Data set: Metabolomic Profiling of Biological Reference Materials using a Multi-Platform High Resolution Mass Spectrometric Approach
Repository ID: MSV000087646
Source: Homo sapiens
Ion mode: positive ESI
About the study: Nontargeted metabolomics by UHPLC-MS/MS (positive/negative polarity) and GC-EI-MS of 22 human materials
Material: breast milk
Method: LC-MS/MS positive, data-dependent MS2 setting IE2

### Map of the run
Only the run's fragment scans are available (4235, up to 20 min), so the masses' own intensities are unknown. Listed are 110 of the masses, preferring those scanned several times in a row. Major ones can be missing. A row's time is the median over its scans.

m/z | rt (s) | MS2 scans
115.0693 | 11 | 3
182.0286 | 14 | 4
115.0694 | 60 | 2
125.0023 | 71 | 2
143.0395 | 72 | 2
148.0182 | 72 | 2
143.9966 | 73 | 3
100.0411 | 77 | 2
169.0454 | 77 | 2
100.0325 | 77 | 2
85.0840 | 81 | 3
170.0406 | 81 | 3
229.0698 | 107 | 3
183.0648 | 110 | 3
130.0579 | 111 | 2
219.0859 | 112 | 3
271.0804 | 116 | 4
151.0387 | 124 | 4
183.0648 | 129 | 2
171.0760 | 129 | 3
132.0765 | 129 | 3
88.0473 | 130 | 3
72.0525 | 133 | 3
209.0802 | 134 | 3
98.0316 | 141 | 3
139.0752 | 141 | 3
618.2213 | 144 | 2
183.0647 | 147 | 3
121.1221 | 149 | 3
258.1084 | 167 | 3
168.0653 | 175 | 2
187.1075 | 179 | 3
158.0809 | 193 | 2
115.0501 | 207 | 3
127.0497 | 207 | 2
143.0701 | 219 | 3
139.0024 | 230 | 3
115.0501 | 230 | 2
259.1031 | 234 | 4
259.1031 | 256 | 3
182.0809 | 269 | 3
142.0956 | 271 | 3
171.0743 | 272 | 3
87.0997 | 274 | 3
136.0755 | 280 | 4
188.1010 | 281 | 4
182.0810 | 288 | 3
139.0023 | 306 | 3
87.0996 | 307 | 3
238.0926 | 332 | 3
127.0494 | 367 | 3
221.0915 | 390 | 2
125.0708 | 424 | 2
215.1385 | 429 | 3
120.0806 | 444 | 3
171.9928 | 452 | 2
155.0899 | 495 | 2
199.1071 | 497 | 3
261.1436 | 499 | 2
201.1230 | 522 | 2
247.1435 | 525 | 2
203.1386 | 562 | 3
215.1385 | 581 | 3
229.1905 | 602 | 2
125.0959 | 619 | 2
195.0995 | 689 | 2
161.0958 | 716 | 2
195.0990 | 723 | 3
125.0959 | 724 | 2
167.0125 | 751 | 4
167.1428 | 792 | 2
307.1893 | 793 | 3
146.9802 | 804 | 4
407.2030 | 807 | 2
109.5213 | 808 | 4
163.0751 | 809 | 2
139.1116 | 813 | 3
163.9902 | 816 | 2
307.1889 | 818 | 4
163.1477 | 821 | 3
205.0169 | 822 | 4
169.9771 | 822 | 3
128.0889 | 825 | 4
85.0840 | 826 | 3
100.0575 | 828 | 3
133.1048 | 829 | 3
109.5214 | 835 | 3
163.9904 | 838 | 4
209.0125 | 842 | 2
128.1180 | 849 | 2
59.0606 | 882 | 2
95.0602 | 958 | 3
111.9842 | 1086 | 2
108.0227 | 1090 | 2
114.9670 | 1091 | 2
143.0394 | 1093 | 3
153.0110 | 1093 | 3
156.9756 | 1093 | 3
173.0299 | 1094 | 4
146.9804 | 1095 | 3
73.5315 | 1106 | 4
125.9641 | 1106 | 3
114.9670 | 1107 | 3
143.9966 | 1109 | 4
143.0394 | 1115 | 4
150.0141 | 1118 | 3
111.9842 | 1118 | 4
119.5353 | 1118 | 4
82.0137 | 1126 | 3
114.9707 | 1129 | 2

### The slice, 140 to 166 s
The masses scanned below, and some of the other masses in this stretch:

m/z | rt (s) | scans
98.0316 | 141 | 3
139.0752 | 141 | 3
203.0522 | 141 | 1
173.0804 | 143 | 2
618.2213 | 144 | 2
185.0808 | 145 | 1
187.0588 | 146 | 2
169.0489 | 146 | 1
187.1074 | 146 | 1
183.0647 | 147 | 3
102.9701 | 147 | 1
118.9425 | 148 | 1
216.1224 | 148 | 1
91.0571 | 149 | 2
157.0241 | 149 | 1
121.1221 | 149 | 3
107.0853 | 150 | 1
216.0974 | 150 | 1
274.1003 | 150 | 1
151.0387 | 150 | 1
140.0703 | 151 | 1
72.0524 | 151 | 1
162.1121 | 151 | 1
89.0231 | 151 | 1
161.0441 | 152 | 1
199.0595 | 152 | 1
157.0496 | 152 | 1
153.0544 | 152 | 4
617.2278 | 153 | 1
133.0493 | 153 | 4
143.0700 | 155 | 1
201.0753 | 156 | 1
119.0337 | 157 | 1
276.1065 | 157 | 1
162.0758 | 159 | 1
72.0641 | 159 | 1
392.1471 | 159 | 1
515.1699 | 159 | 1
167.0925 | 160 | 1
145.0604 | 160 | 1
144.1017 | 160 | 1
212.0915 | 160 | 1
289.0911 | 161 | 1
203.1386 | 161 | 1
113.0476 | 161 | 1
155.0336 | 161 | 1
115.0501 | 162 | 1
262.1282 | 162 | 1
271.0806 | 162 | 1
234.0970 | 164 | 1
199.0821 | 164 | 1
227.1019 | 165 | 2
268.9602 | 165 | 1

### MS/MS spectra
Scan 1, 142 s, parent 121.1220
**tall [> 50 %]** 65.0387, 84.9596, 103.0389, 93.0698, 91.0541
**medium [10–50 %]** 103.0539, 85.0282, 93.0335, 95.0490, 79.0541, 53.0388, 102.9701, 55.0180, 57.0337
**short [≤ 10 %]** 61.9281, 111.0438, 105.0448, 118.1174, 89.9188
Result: Ion formula C6H17O2+; adduct and structure open. Another ion of the same compound would help confirm this.

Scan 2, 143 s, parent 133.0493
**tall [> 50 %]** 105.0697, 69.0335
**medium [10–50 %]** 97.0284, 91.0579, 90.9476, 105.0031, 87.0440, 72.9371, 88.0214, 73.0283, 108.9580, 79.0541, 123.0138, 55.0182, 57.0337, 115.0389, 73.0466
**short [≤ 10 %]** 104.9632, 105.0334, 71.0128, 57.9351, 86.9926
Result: Ion C5H9O4+, likely [M+H]+ of C5H8O4; structure open.

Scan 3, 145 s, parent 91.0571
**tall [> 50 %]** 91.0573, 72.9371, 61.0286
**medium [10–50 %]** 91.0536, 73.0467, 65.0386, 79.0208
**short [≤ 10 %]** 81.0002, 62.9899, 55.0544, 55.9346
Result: Losses from the precursor: H2O to 73.0467. Formula: undetermined. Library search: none.

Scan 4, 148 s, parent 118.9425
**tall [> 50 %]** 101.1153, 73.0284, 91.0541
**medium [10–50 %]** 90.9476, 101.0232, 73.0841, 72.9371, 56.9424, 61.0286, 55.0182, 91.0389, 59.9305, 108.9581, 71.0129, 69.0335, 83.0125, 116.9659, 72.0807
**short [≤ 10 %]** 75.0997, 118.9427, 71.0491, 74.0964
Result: Reads as inorganic or metal-containing ion. This scan alone may not settle the call. Confidence 0.77.

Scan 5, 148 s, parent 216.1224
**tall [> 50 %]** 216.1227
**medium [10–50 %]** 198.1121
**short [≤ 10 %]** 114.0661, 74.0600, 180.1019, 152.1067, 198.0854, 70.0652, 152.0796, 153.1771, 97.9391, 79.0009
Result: Ion formula C10H18NO4+; adduct and structure open. Confidence 0.90.
Possible structures for C10H17NO4 [M+H]+ (probability):
- 6-hydroxyoct-1-enoylglycine, CCC(O)CCCC(C=O)=NCC(=O)O, p=20%
- 2-[3-(carboxymethyl)-2-methylpiperidin-4-yl]acetic acid, CC1NCCC(CC(=O)O)C1CC(=O)O, p=9%
- 2-[4-(carboxymethyl)-1-methylpiperidin-4-yl]acetic acid, CN1CCC(CC(=O)O)(CC(=O)O)CC1, p=5%
- other, p=66%
Assigned peaks:
- 70.0652 C4H8N+ loss of C6H10O4
- 74.0600 C3H8NO+ loss of C7H10O3
- 152.1067 C9H14NO+ loss of CH2O2 + H2O
- 180.1019 C10H14NO2+ loss of 2 H2O
- 198.1121 C10H16NO3+ loss of H2O
- 216.1227 C10H18NO4+ (precursor)

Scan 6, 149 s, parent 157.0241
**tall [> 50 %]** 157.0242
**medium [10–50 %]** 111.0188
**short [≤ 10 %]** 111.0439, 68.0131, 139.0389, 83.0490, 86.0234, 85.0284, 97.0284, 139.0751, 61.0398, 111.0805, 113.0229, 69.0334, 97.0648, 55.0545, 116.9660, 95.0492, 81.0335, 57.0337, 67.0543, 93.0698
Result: Ion C5H5N2O4+, likely [M+H]+ of C5H4N2O4; structure open.

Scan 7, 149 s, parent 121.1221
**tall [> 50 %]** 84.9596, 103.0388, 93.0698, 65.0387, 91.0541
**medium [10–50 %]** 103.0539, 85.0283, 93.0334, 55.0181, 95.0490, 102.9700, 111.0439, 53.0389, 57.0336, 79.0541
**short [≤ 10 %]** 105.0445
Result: Ion formula C6H17O2+; adduct and structure open. Another ion of the same compound would help confirm this.

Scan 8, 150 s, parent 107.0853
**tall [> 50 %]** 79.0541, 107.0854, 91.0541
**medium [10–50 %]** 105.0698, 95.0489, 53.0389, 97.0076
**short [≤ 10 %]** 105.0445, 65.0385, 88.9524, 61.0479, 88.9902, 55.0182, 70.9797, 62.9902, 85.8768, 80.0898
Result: Ion formula C8H11+; adduct and structure open. Confidence 1.00.
Possible structures for C8H12O [M+H-H2O]+ (probability):
- 2,5-dimethylcyclohexa-2,4-dien-1-ol, CC1=CC=C(C)C(O)C1, p=7%
- 1,5-dimethylcyclohexa-2,4-dien-1-ol, CC1=CC=CC(C)(O)C1, p=6%
- 1,4-dimethylcyclohexa-2,4-dien-1-ol, CC1=CCC(C)(O)C=C1, p=5%
- other, p=82%
Assigned peaks:
- 53.0389 C4H5+ loss of C4H6
- 65.0385 C5H5+ loss of C3H6
- 79.0541 C6H7+ loss of C2H4
- 91.0541 C7H7+ loss of CH4
- 107.0854 C8H11+ (precursor)

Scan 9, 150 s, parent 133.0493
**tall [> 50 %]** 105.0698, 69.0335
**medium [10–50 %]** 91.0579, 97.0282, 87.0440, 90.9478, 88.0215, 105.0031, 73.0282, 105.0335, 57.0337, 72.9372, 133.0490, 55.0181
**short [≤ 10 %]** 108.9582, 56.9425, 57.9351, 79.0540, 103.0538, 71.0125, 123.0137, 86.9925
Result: Ion C5H9O4+, likely [M+H]+ of C5H8O4; structure open.

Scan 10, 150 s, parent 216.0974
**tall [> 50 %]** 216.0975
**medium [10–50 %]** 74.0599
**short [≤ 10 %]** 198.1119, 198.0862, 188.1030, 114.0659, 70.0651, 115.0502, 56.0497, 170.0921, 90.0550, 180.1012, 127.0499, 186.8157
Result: Best ion formula, uncertain: C8H14N3O4+. Confidence 0.90.
Assigned peaks:
- 56.0497 C3H6N+ loss of C5H8N2O4
- 70.0651 C4H8N+ loss of C4H6N2O4
- 74.0599 C3H8NO+ loss of C5H6N2O3
- 90.0550 C3H8NO2+ loss of C5H6N2O2
- 114.0659 C4H8N3O+ loss of C4H6O3
- 115.0502 C4H7N2O2+ loss of C4H7NO2
- 127.0499 C5H7N2O2+ loss of C3H7NO2
- 170.0921 C7H12N3O2+ loss of CH2O2
- 188.1030 C7H14N3O3+ loss of CO
- 198.0862 C8H12N3O3+ loss of H2O
- 216.0975 C8H14N3O4+ (precursor)

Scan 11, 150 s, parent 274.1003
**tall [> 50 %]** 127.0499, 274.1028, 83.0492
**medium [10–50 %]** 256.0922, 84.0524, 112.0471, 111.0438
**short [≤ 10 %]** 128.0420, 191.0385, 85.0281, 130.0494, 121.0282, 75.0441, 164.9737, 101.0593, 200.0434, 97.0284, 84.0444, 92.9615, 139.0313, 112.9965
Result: Losses from the precursor: C6H10O5 to 112.0471. Fragments with one fitting formula: 130.0494 C5H8NO3+, 85.0281 C4H5O2+, 84.0444 C4H6NO+, 83.0492 C5H7O+, 75.0441 C3H7O2+. Formula: undetermined. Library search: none.

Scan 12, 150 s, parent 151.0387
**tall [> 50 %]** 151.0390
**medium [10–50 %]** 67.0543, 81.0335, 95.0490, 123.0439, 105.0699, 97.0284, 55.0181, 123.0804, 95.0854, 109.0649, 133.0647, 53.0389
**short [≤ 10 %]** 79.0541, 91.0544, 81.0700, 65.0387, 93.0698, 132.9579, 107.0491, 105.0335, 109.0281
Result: Ion formula C8H7O3+; adduct and structure open. Confidence 0.99.
Assigned peaks:
- 53.0389 C4H5+ loss of C4H2O3
- 55.0181 C3H3O+ loss of C5H4O2
- 65.0387 C5H5+ loss of C3H2O3
- 67.0543 C5H7+ loss of C3O3
- 79.0541 C6H7+ loss of C2O3
- 81.0335 C5H5O+ loss of C3H2O2
- 95.0490 C6H7O+ loss of C2O2
- 97.0284 C5H5O2+ loss of C3H2O
- 105.0335 C7H5O+ loss of CH2O2
- 107.0491 C7H7O+ loss of CO2
- 109.0281 C6H5O2+ loss of C2H2O
- 123.0439 C7H7O2+ loss of CO
- 151.0390 C8H7O3+ (precursor)

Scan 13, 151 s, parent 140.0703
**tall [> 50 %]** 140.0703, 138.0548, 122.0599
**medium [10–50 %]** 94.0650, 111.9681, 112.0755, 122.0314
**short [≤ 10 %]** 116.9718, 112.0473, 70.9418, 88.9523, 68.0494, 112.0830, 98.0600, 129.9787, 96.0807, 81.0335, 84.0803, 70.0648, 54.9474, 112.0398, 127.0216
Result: Ion formula C7H10NO2+; adduct and structure open. Confidence 0.93.
Assigned peaks:
- 68.0494 C4H6N+ loss of C3H4O2
- 70.0648 C4H8N+ loss of C3H2O2
- 81.0335 C5H5O+ loss of C2H5NO
- 84.0803 C5H10N+ loss of C2O2
- 94.0650 C6H8N+ loss of CH2O2
- 96.0807 C6H10N+ loss of CO2
- 98.0600 C5H8NO+ loss of C2H2O
- 112.0398 C5H6NO2+ loss of C2H4
- 112.0755 C6H10NO+ loss of CO
- 122.0599 C7H8NO+ loss of H2O
- 140.0703 C7H10NO2+ (precursor)

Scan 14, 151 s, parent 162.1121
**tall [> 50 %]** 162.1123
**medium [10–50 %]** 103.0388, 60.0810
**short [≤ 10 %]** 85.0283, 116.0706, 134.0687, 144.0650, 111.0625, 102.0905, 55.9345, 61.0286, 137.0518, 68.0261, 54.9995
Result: Ion formula C7H16NO3+; adduct and structure open. Confidence 1.00.
Assigned peaks:
- 60.0810 C3H10N+ loss of C4H6O3
- 61.0286 C2H5O2+ loss of C5H11NO
- 85.0283 C4H5O2+
- 102.0905 C5H12NO+ loss of C2H4O2
- 103.0388 C4H7O3+ loss of C3H9N
- 116.0706 C5H10NO2+ loss of C2H6O
- 162.1123 C7H16NO3+ (precursor)

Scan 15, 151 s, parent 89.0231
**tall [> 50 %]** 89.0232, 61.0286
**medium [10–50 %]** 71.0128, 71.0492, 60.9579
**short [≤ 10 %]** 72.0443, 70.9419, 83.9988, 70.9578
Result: Ion C3H5O3+, likely [M+H]+ of C3H4O3; structure open. Confidence 0.98.
Possible structures for C3H4O3 [M+H]+ (probability):
- Pyruvic acid, CC(=O)C(=O)O, p=48%
- 3-Oxopropanoic acid, O=CCC(=O)O, p=7%
- other, p=45%
Assigned peaks:
- 61.0286 C2H5O2+ loss of CO
- 71.0128 C3H3O2+ loss of H2O
- 89.0232 C3H5O3+ (precursor)

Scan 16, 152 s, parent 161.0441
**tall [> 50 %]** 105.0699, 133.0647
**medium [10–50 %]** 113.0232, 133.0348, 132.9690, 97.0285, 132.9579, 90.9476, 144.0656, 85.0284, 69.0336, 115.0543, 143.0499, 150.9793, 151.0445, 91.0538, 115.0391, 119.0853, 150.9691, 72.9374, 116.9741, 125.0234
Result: Best ion formula, uncertain: C6H9O5+.

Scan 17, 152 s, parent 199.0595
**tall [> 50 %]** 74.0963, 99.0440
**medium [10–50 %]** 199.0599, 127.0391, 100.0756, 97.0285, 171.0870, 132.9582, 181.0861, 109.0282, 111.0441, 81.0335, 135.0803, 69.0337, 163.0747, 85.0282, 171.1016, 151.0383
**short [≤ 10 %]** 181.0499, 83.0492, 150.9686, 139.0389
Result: Ion formula C9H11O5+; adduct and structure open.

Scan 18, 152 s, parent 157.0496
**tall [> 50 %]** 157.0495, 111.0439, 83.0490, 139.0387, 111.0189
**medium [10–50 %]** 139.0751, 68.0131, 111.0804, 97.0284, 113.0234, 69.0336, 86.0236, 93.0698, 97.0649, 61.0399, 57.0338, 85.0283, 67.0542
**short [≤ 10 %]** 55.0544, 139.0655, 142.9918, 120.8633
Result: Ion formula C7H9O4+; adduct and structure open. Confidence 0.95.
Assigned peaks:
- 55.0544 C4H7+ loss of C3H2O4
- 57.0338 C3H5O+ loss of C4H4O3
- 67.0542 C5H7+ loss of C2H2O4
- 69.0336 C4H5O+ loss of C3H4O3
- 83.0490 C5H7O+ loss of C2H2O3
- 85.0283 C4H5O2+ loss of C3H4O2
- 97.0284 C5H5O2+ loss of C2H4O2
- 111.0439 C6H7O2+ loss of CH2O2
- 113.0234 C5H5O3+ loss of C2H4O
- 139.0387 C7H7O3+ loss of H2O
- 157.0495 C7H9O4+ (precursor)

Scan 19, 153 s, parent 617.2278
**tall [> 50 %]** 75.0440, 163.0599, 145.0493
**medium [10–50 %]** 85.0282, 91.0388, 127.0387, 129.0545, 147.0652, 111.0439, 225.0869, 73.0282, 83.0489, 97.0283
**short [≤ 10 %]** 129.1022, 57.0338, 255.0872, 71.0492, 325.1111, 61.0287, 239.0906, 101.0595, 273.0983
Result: Tentatively difucosyllactose, CC1OC(OC2C(OC3C(CO)OC(O)C(O)C3OC3OC(C)C(O)C(O)C3O)OC(CO)C(O)C2O)C(O)C(O)C1O or a related isomer (C24H42O19, [M+H-H2O]+). Confidence 0.51.
Assigned peaks:
- 57.0338 C3H5O+
- 61.0287 C2H5O2+
- 71.0492 C4H7O+
- 73.0282 C3H5O2+
- 75.0440 C3H7O2+
- 83.0489 C5H7O+
- 85.0282 C4H5O2+
- 91.0388 C3H7O3+
- 97.0283 C5H5O2+
- 101.0595 C5H9O2+
- 111.0439 C6H7O2+
- 127.0387 C6H7O3+
- 129.0545 C6H9O3+
- 145.0493 C6H9O4+
- 147.0652 C6H11O4+
- 163.0599 C6H11O5+
- 239.0906 C12H15O5+

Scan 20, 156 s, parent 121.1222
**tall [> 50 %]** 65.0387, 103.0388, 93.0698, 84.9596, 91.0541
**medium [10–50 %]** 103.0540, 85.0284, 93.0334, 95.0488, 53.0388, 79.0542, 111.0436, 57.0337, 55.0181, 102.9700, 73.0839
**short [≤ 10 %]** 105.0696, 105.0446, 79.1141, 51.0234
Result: Ion formula C6H17O2+; adduct and structure open. Another ion of the same compound would help confirm this.

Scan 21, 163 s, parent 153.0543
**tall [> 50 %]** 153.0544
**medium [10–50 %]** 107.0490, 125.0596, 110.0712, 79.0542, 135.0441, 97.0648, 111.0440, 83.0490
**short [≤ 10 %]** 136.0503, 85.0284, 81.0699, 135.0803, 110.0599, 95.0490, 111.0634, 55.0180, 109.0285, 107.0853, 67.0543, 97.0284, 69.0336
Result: Ion formula C8H9O3+; adduct and structure open. Confidence 1.00.
Assigned peaks:
- 55.0180 C3H3O+ loss of C5H6O2
- 67.0543 C5H7+ loss of C3H2O3
- 69.0336 C4H5O+ loss of C4H4O2
- 79.0542 C6H7+ loss of C2H2O3
- 81.0699 C6H9+ loss of C2O3
- 83.0490 C5H7O+ loss of C3H2O2
- 85.0284 C4H5O2+ loss of C4H4O
- 95.0490 C6H7O+ loss of C2H2O2
- 97.0284 C5H5O2+ loss of C3H4O
- 97.0648 C6H9O+ loss of C2O2
- 107.0490 C7H7O+ loss of CH2O2
- 109.0285 C6H5O2+ loss of C2H4O
- 111.0440 C6H7O2+ loss of C2H2O
- 125.0596 C7H9O2+ loss of CO
- 135.0441 C8H7O2+ loss of H2O
- 153.0544 C8H9O3+ (precursor)

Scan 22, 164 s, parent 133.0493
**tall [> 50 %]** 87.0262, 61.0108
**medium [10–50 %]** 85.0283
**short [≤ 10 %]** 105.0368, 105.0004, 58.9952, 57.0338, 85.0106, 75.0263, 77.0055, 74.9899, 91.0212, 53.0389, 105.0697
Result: Ion C5H9O4+, likely [M+H]+ of C5H8O4; structure open. Some main peaks are unassigned, so the spectrum may be mixed.

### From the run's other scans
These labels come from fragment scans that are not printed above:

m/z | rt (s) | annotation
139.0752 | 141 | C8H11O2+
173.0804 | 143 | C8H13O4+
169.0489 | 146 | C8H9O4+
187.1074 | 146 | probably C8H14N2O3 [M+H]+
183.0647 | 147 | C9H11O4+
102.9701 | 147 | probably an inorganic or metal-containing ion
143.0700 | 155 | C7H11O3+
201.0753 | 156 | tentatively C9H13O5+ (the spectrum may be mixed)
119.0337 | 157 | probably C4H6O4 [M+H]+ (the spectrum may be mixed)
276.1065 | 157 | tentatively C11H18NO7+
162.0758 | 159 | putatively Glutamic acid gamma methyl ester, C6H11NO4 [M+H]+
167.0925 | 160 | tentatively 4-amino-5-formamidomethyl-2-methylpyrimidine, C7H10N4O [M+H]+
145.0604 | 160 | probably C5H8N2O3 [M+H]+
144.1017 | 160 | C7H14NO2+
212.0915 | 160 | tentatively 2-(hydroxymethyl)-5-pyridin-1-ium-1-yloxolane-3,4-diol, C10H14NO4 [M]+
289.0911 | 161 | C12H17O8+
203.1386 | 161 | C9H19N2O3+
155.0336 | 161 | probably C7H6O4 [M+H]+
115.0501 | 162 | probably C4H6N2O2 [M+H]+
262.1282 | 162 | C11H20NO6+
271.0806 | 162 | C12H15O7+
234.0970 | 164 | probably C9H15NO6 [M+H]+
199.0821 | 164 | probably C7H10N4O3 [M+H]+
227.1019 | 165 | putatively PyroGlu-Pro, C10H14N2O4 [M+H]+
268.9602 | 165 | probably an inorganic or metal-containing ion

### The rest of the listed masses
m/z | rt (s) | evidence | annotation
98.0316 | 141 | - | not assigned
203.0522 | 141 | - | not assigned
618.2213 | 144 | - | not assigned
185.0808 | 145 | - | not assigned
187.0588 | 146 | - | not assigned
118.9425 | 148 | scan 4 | probably an inorganic or metal-containing ion
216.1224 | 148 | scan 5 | C10H18NO4+
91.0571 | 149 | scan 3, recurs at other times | not assigned (perhaps background, or a peak's tail)
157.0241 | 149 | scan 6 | probably C5H4N2O4 [M+H]+
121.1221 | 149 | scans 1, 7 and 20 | probably C6H17O2+
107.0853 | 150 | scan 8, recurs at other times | C8H11+ (perhaps background, or a peak's tail)
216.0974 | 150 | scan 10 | tentatively C8H14N3O4+
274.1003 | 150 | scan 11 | not assigned
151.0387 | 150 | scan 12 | C8H7O3+
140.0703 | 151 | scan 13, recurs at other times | C7H10NO2+ (perhaps background, or a peak's tail)
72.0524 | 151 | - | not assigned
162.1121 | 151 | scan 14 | C7H16NO3+
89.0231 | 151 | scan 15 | probably C3H4O3 [M+H]+
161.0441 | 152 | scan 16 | tentatively C6H9O5+
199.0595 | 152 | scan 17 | probably C9H11O5+
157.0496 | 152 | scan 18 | C7H9O4+
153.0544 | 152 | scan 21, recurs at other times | C8H9O3+ (perhaps background, or a peak's tail)
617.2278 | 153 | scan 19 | tentatively difucosyllactose or an isomer, C24H42O19 [M+H-H2O]+
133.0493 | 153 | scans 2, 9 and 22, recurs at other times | probably C5H8O4 [M+H]+ (perhaps background, or a peak's tail)
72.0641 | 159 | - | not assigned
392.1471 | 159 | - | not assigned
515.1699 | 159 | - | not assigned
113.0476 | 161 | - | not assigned